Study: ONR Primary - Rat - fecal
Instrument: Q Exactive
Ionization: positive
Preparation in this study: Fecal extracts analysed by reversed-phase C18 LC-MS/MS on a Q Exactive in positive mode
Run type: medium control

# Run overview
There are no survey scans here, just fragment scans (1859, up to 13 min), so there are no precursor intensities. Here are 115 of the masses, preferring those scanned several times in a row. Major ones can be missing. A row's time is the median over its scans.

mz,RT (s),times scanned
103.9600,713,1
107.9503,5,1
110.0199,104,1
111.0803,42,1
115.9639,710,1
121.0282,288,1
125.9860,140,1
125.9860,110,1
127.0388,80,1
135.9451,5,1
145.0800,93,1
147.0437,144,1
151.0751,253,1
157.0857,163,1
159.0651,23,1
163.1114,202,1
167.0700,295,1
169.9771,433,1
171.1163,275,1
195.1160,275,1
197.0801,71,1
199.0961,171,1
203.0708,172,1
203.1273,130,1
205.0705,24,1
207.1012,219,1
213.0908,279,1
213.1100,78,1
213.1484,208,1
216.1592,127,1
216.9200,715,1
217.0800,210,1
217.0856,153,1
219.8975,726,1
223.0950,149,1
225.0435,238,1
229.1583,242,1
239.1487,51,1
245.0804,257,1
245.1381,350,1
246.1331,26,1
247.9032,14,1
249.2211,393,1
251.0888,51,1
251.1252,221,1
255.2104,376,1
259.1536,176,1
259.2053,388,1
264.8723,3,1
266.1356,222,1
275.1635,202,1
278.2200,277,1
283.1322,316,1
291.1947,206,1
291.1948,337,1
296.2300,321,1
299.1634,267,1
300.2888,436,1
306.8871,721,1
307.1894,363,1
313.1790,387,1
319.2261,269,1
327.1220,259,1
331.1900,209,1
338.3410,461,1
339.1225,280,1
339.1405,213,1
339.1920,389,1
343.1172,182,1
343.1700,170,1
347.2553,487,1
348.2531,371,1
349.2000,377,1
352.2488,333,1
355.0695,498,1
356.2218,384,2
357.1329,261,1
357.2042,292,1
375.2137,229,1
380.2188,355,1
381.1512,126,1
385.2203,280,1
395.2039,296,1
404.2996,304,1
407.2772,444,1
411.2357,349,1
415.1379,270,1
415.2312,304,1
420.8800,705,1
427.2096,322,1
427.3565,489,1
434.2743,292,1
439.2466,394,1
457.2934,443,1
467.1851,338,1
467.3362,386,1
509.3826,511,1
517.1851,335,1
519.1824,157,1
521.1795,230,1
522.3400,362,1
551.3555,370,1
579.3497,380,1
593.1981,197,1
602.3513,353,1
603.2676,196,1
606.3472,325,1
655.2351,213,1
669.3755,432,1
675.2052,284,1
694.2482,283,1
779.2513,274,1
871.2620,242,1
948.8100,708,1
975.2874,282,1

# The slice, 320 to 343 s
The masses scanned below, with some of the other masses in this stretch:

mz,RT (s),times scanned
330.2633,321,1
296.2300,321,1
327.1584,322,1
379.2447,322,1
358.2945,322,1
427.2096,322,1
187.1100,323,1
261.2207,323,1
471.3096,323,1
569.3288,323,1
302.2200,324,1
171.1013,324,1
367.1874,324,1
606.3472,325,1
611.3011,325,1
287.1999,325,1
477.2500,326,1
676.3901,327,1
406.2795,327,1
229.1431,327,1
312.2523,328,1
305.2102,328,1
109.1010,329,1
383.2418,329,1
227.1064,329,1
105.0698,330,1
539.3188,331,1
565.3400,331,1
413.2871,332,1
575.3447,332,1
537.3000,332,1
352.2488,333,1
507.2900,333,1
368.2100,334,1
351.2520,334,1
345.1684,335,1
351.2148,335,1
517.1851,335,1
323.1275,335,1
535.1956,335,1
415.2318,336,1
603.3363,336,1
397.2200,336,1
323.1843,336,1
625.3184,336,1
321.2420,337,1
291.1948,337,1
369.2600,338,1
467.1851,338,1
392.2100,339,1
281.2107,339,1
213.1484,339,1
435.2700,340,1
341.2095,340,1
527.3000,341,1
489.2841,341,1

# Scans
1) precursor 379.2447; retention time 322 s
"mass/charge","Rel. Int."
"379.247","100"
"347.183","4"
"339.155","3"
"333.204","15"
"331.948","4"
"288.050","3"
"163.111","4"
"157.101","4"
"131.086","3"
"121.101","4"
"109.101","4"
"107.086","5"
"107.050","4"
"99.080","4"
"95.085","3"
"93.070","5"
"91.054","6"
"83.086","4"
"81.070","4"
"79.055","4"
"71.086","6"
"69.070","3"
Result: Best ion formula, uncertain: C20H36NaO5+. This ion alone may not settle the call.
Peak assignments:
  69.070: C5H9+
  71.086: C5H11+
  79.055: C6H7+
  81.070: C6H9+
  83.086: C6H11+
  91.054: C7H7+
  93.070: C7H9+
  95.085: C7H11+
  99.080: C6H11O+
  107.050: C7H7O+
  107.086: C8H11+
  109.101: C8H13+
  121.101: C9H13+
  131.086: C10H11+
  157.101: C12H13+
  163.111: C11H15O+
  333.204: C18H30NaO4+ (C2H6O lost)
  379.247: C20H36NaO5+ (precursor)

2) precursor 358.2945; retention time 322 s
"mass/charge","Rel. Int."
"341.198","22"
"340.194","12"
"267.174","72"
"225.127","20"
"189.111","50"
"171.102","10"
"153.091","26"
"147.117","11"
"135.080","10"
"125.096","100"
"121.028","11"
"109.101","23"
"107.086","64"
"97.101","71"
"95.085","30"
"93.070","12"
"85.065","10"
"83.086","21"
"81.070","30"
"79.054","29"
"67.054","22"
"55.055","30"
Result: C20H40NO4+; most likely C20H36O4 as [M+NH4]+. No structure assigned.
Peak assignments:
  55.055: C4H7+
  67.054: C5H7+
  79.054: C6H7+
  81.070: C6H9+
  83.086: C6H11+
  85.065: C5H9O+
  93.070: C7H9+
  95.085: C7H11+
  97.101: C7H13+
  107.086: C8H11+
  109.101: C8H13+
  121.028: C7H5O2+
  125.096: C8H13O+
  135.080: C9H11O+
  147.117: C11H15+
  153.091: C9H13O2+
  171.102: C9H15O3+ (C11H25NO lost)
  189.111: C9H17O4+ (C11H23N lost)

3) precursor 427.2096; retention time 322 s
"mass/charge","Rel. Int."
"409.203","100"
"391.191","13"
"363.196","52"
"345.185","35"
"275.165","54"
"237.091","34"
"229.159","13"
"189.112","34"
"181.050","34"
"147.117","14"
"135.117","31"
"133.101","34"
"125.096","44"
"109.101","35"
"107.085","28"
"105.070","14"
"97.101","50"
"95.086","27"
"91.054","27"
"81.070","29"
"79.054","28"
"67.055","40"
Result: Fragments with one fitting formula: 147.117 C11H15+, 135.117 C10H15+, 133.101 C10H13+, 125.096 C8H13O+, 109.101 C8H13+, 107.085 C8H11+, 105.070 C8H9+, 97.101 C7H13+, 95.086 C7H11+, 91.054 C7H7+, 81.070 C6H9+, 79.054 C6H7+, 67.055 C5H7+.

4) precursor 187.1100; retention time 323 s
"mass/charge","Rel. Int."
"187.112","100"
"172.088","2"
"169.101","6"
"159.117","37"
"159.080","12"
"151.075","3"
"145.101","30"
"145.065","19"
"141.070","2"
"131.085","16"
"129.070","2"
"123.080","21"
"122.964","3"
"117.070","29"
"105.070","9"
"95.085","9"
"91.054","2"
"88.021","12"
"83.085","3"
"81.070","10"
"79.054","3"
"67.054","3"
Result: Fragments with one fitting formula: 169.101 C13H13+, 159.117 C12H15+, 145.101 C11H13+, 141.070 C11H9+, 131.085 C10H11+, 129.070 C10H9+, 123.080 C8H11O+, 117.070 C9H9+, 105.070 C8H9+, 95.085 C7H11+, 91.054 C7H7+, 83.085 C6H11+, 81.070 C6H9+, 79.054 C6H7+, 67.054 C5H7+.

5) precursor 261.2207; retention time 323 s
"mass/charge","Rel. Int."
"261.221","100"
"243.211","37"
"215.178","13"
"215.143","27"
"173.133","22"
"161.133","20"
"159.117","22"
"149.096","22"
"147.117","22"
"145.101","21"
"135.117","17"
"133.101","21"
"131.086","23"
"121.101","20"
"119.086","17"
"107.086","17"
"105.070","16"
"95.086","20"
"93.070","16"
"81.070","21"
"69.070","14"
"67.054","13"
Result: Tentatively the lipid FA 18:3 (C18H30O2, [M+H-H2O]+).
Peak assignments:
  67.054: C5H7+ (C13H22O lost)
  69.070: C5H9+ (C13H20O lost)
  81.070: C6H9+ (C12H20O lost)
  93.070: C7H9+ (C11H20O lost)
  95.086: C7H11+ (C11H18O lost)
  105.070: C8H9+ (C10H20O lost)
  107.086: C8H11+ (C10H18O lost)
  119.086: C9H11+ (C9H18O lost)
  121.101: C9H13+ (C9H16O lost)
  131.086: C10H11+ (C8H18O lost)
  133.101: C10H13+ (C8H16O lost)
  135.117: C10H15+ (C8H14O lost)
  145.101: C11H13+ (C7H16O lost)
  147.117: C11H15+ (C7H14O lost)
  149.096: C10H13O+ (C8H16 lost)
  159.117: C12H15+ (C6H14O lost)
  161.133: C12H17+ (C6H12O lost)
  173.133: C13H17+ (C5H12O lost)
  243.211: C18H27+ (H2O lost)
  261.221: C18H29O+ (precursor)

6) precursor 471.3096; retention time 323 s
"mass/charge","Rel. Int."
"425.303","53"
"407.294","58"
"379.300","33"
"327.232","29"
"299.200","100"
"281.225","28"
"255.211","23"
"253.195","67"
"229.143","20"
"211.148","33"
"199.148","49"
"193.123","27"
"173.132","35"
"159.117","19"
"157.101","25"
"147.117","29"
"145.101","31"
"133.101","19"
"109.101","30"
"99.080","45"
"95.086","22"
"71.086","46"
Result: Ion formula C29H43O5+; adduct and structure open.
Peak assignments:
  71.086: C5H11+
  95.086: C7H11+
  99.080: C6H11O+
  109.101: C8H13+
  133.101: C10H13+
  145.101: C11H13+
  147.117: C11H15+
  157.101: C12H13+
  159.117: C12H15+
  173.132: C13H17+
  193.123: C12H17O2+
  199.148: C15H19+
  211.148: C16H19+
  229.143: C12H21O4+
  253.195: C19H25+
  255.211: C19H27+
  299.200: C20H27O2+ (C9H16O3 lost)
  327.232: C22H31O2+ (C7H12O3 lost)
  379.300: C27H39O+ (C2H4O4 lost)
  407.294: C28H39O2+ (CH2O2 + H2O lost)
  425.303: C28H41O3+ (CH2O2 lost)

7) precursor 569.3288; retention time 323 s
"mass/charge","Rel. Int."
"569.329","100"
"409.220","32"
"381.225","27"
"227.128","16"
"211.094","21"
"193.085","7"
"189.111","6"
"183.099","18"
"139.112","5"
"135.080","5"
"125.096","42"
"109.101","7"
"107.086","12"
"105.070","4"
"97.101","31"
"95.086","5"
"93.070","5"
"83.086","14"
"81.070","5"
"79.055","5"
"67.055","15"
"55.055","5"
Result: Best ion formula, uncertain: C28H50NaO10+.
Peak assignments:
  55.055: C4H7+
  67.055: C5H7+
  79.055: C6H7+
  81.070: C6H9+
  83.086: C6H11+
  93.070: C7H9+
  95.086: C7H11+
  97.101: C7H13+
  105.070: C8H9+
  107.086: C8H11+
  109.101: C8H13+
  125.096: C8H13O+
  135.080: C9H11O+
  139.112: C9H15O+
  183.099: C8H16NaO3+
  189.111: C9H17O4+
  193.085: C11H13O3+
  211.094: C9H16NaO4+
  227.128: C12H19O4+
  381.225: C19H34NaO6+ (C9H16O4 lost)
  409.220: C20H34NaO7+ (C8H16O3 lost)
  569.329: C28H50NaO10+ (precursor)

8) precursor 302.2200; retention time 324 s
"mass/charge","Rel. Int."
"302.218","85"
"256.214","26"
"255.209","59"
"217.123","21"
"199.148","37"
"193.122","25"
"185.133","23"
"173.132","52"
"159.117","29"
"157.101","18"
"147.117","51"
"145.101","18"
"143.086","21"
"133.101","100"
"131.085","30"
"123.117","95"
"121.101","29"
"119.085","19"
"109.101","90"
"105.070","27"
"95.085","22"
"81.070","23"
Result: Fragments with one fitting formula: 147.117 C11H15+, 133.101 C10H13+, 123.117 C9H15+, 121.101 C9H13+, 119.085 C9H11+, 109.101 C8H13+, 105.070 C8H9+, 95.085 C7H11+, 81.070 C6H9+.

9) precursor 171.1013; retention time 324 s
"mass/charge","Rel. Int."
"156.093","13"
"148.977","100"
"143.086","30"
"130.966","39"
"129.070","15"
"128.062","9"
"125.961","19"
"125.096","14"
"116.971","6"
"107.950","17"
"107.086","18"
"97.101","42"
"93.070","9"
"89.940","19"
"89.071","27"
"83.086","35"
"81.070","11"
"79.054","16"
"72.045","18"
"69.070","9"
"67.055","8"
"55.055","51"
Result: Best ion formula, uncertain: C9H15O3+. This spectrum alone may not be enough to confirm it.

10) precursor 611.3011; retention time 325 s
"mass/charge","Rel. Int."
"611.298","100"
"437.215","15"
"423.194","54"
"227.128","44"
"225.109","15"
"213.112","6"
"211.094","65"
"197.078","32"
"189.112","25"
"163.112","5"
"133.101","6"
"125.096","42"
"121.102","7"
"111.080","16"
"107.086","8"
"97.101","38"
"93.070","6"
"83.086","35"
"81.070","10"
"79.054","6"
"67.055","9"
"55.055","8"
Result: Fragments with one fitting formula: 163.112 C11H15O+, 133.101 C10H13+, 125.096 C8H13O+, 121.102 C9H13+, 111.080 C7H11O+, 107.086 C8H11+, 97.101 C7H13+, 93.070 C7H9+, 83.086 C6H11+, 81.070 C6H9+, 79.054 C6H7+, 67.055 C5H7+, 55.055 C4H7+.

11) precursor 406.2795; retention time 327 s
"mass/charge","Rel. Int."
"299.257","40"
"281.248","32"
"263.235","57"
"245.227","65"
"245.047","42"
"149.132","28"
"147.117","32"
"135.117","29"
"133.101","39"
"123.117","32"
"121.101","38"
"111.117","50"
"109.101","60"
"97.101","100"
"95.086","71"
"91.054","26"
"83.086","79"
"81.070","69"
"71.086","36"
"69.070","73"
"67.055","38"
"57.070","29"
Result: Formula candidates: C20H40NO7+, score 0.59. The first would be C20H36O7 as [M+NH4]+. If C20H40NO7+: fragment formulas: 281.248 C18H33O2+, 245.227 C18H29+, 149.132 C11H17+, 147.117 C11H15+, 135.117 C10H15+, 133.101 C10H13+, 123.117 C9H15+, 121.101 C9H13+, 111.117 C8H15+, 109.101 C8H13+, 97.101 C7H13+, 95.086 C7H11+, 91.054 C7H7+, 83.086 C6H11+, 81.070 C6H9+, 71.086 C5H11+, 69.070 C5H9+, 67.055 C5H7+, 57.070 C4H9+.

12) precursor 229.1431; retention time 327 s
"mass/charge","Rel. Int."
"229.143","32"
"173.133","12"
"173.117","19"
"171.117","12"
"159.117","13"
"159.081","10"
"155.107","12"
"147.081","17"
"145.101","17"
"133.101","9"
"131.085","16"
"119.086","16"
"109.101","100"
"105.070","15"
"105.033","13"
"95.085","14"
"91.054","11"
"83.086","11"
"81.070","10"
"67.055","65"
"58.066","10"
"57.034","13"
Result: C12H21O4+; most likely C12H20O4 as [M+H]+. No structure assigned.
Peak assignments:
  57.034: C3H5O+ (C9H16O3 lost)
  67.055: C5H7+ (C7H14O4 lost)
  81.070: C6H9+ (C6H12O4 lost)
  83.086: C6H11+ (C6H10O4 lost)
  91.054: C7H7+
  95.085: C7H11+ (C5H10O4 lost)
  105.033: C7H5O+
  105.070: C8H9+
  109.101: C8H13+ (C4H8O4 lost)
  119.086: C9H11+
  131.085: C10H11+
  133.101: C10H13+
  145.101: C11H13+
  147.081: C10H11O+
  155.107: C9H15O2+ (C3H6O2 lost)
  159.081: C11H11O+
  173.117: C9H17O3+ (C3H4O lost)
  229.143: C12H21O4+ (precursor)

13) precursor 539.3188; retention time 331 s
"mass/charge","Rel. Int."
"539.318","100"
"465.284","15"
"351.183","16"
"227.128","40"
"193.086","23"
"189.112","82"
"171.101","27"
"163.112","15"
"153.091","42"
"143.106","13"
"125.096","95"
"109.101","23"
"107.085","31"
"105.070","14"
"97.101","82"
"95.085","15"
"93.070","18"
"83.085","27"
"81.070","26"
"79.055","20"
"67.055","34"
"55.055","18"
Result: Fragments with one fitting formula: 171.101 C9H15O3+, 163.112 C11H15O+, 153.091 C9H13O2+, 143.106 C8H15O2+, 125.096 C8H13O+, 109.101 C8H13+, 107.085 C8H11+, 105.070 C8H9+, 97.101 C7H13+, 95.085 C7H11+, 93.070 C7H9+, 83.085 C6H11+, 81.070 C6H9+, 79.055 C6H7+, 67.055 C5H7+, 55.055 C4H7+. Formula candidates: C29H47O9+, score 0.15.

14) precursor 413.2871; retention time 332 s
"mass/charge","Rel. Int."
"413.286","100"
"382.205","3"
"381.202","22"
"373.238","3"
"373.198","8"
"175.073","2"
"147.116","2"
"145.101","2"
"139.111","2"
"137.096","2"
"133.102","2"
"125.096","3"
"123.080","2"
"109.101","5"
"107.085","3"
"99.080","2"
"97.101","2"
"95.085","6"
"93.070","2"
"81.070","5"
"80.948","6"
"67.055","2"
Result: Fragments with one fitting formula: 145.101 C11H13+, 139.111 C9H15O+, 137.096 C9H13O+, 133.102 C10H13+, 125.096 C8H13O+, 109.101 C8H13+, 107.085 C8H11+, 99.080 C6H11O+, 97.101 C7H13+, 95.085 C7H11+, 93.070 C7H9+, 81.070 C6H9+, 67.055 C5H7+.

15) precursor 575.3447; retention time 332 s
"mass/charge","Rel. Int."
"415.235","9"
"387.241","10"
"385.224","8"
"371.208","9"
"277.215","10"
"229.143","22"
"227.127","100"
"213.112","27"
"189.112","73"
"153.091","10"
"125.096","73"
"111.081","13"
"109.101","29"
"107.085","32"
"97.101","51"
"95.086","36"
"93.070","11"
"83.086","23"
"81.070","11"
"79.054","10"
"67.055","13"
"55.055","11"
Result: Fragments with one fitting formula: 153.091 C9H13O2+, 125.096 C8H13O+, 111.081 C7H11O+, 109.101 C8H13+, 107.085 C8H11+, 97.101 C7H13+, 95.086 C7H11+, 93.070 C7H9+, 83.086 C6H11+, 81.070 C6H9+, 79.054 C6H7+, 67.055 C5H7+, 55.055 C4H7+. Formula candidates: C33H48N2NaO5+, score 0.10.

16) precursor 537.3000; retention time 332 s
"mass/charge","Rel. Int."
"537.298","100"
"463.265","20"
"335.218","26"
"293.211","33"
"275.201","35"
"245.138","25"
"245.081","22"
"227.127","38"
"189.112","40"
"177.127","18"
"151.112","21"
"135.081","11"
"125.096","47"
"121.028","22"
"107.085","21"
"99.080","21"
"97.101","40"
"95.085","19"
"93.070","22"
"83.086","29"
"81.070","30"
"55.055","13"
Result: Fragments with one fitting formula: 151.112 C10H15O+, 135.081 C9H11O+, 125.096 C8H13O+, 107.085 C8H11+, 99.080 C6H11O+, 97.101 C7H13+, 95.085 C7H11+, 93.070 C7H9+, 83.086 C6H11+, 81.070 C6H9+, 55.055 C4H7+. Formula candidates: C24H45N2O11+, score 0.29.

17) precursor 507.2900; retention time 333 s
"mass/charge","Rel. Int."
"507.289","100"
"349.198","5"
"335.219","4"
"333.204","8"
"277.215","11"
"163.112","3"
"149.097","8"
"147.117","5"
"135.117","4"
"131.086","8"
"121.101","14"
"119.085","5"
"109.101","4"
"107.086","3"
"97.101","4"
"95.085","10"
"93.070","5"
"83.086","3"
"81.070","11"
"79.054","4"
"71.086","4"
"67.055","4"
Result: Fragments with one fitting formula: 147.117 C11H15+, 135.117 C10H15+, 131.086 C10H11+, 121.101 C9H13+, 119.085 C9H11+, 109.101 C8H13+, 107.086 C8H11+, 97.101 C7H13+, 95.085 C7H11+, 93.070 C7H9+, 83.086 C6H11+, 81.070 C6H9+, 79.054 C6H7+, 71.086 C5H11+, 67.055 C5H7+.

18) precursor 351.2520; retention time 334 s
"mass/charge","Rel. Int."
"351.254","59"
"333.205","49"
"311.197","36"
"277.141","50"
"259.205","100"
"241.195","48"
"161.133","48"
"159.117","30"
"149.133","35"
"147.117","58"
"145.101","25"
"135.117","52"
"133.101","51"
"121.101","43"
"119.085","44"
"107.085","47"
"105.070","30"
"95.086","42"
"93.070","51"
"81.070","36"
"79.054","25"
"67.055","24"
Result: C21H35O4+; most likely C21H34O4 as [M+H]+. No structure assigned.
Peak assignments:
  67.055: C5H7+
  79.054: C6H7+
  81.070: C6H9+
  93.070: C7H9+
  95.086: C7H11+
  105.070: C8H9+
  107.085: C8H11+
  119.085: C9H11+
  121.101: C9H13+
  133.101: C10H13+
  135.117: C10H15+
  145.101: C11H13+
  147.117: C11H15+
  149.133: C11H17+
  159.117: C12H15+ (C9H20O4 lost)
  161.133: C12H17+ (C9H18O4 lost)
  241.195: C18H25+
  259.205: C18H27O+ (C3H8O3 lost)
  351.254: C21H35O4+ (precursor)

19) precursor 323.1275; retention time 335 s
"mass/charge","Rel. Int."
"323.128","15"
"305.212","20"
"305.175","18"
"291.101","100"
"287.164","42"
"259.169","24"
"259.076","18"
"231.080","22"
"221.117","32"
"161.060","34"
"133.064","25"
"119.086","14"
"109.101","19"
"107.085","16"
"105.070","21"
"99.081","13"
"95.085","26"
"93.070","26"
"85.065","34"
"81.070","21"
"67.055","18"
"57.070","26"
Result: Best ion formula, uncertain: C20H19O4+.
Peak assignments:
  57.070: C4H9+
  67.055: C5H7+
  81.070: C6H9+
  85.065: C5H9O+
  93.070: C7H9+
  95.085: C7H11+
  99.081: C6H11O+
  105.070: C8H9+
  107.085: C8H11+
  109.101: C8H13+
  119.086: C9H11+
  133.064: C9H9O+ (C11H10O3 lost)
  161.060: C10H9O2+ (C10H10O2 lost)
  231.080: C17H11O+ (C3H8O3 lost)
  259.076: C18H11O2+
  291.101: C19H15O3+ (CH4O lost)
  323.128: C20H19O4+ (precursor)

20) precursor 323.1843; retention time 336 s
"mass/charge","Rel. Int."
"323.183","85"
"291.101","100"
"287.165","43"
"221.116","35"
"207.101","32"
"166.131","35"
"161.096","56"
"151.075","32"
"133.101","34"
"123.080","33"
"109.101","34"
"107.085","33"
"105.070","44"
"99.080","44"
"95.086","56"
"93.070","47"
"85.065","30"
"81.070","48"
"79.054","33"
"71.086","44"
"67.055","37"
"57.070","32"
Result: Losses from the precursor: 2 H2O to 287.165. Fragments with one fitting formula: 133.101 C10H13+, 123.080 C8H11O+, 109.101 C8H13+, 107.085 C8H11+, 105.070 C8H9+, 99.080 C6H11O+, 95.086 C7H11+, 93.070 C7H9+, 85.065 C5H9O+, 81.070 C6H9+, 79.054 C6H7+, 71.086 C5H11+, 67.055 C5H7+, 57.070 C4H9+.

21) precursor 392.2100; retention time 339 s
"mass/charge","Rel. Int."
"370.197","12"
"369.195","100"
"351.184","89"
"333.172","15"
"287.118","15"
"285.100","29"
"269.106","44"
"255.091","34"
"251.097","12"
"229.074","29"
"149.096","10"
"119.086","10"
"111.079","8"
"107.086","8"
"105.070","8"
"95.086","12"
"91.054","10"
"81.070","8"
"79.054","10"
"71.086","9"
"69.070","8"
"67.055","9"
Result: Likely iron adduct ion: FeC18H37N2O2Na+.

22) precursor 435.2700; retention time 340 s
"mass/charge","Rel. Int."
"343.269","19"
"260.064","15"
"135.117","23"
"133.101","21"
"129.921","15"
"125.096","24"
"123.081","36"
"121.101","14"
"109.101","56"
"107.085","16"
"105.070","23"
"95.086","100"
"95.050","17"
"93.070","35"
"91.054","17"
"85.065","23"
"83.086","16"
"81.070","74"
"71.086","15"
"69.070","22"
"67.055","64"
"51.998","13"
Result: Fragments with one fitting formula: 135.117 C10H15+, 133.101 C10H13+, 125.096 C8H13O+, 123.081 C8H11O+, 121.101 C9H13+, 109.101 C8H13+, 107.085 C8H11+, 105.070 C8H9+, 95.086 C7H11+, 95.050 C6H7O+, 93.070 C7H9+, 91.054 C7H7+, 85.065 C5H9O+, 83.086 C6H11+, 81.070 C6H9+, 71.086 C5H11+, 69.070 C5H9+.

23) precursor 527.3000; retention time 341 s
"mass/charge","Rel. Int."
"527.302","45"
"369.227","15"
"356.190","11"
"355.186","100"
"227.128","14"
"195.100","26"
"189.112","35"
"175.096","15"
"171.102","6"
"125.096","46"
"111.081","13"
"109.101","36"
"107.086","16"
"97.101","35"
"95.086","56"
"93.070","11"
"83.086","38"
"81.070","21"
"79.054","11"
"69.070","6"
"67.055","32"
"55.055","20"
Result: Fragments with one fitting formula: 171.102 C9H15O3+, 125.096 C8H13O+, 111.081 C7H11O+, 109.101 C8H13+, 107.086 C8H11+, 97.101 C7H13+, 95.086 C7H11+, 93.070 C7H9+, 83.086 C6H11+, 81.070 C6H9+, 79.054 C6H7+, 69.070 C5H9+, 67.055 C5H7+, 55.055 C4H7+.

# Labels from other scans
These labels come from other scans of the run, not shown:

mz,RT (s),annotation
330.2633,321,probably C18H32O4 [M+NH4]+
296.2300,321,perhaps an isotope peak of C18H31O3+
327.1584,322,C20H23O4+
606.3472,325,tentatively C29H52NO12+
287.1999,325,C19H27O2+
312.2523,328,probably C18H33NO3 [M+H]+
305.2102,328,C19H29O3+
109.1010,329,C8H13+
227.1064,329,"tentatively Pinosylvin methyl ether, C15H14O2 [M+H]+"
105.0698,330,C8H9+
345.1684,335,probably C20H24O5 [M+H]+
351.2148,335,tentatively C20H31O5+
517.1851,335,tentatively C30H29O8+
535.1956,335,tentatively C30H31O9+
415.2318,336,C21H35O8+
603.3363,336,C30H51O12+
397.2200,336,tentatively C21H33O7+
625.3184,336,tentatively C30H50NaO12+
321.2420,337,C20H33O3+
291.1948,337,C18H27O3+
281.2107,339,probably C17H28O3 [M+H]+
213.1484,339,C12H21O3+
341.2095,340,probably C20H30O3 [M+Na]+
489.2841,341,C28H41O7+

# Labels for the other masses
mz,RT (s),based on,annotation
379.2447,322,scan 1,tentatively C20H36NaO5+
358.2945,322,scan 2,probably C20H36O4 [M+NH4]+
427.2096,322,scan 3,unknown
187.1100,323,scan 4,unknown
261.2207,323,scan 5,"tentatively FA 18:3, C18H30O2 [M+H-H2O]+"
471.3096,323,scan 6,C29H43O5+
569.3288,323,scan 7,tentatively C28H50NaO10+
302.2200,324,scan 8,unknown
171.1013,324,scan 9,tentatively C9H15O3+
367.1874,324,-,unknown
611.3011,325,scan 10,unknown
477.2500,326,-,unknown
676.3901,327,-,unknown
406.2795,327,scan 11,unknown
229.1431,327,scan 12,probably C12H20O4 [M+H]+
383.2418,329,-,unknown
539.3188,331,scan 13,unknown
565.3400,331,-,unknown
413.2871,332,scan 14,unknown
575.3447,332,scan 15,unknown
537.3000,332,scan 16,unknown
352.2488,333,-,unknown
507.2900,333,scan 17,unknown
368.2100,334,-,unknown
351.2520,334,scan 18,probably C21H34O4 [M+H]+
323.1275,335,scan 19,tentatively C20H19O4+
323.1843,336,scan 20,unknown
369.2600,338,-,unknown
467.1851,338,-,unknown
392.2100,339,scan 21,probably an iron adduct ion
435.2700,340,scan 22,unknown
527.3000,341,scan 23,unknown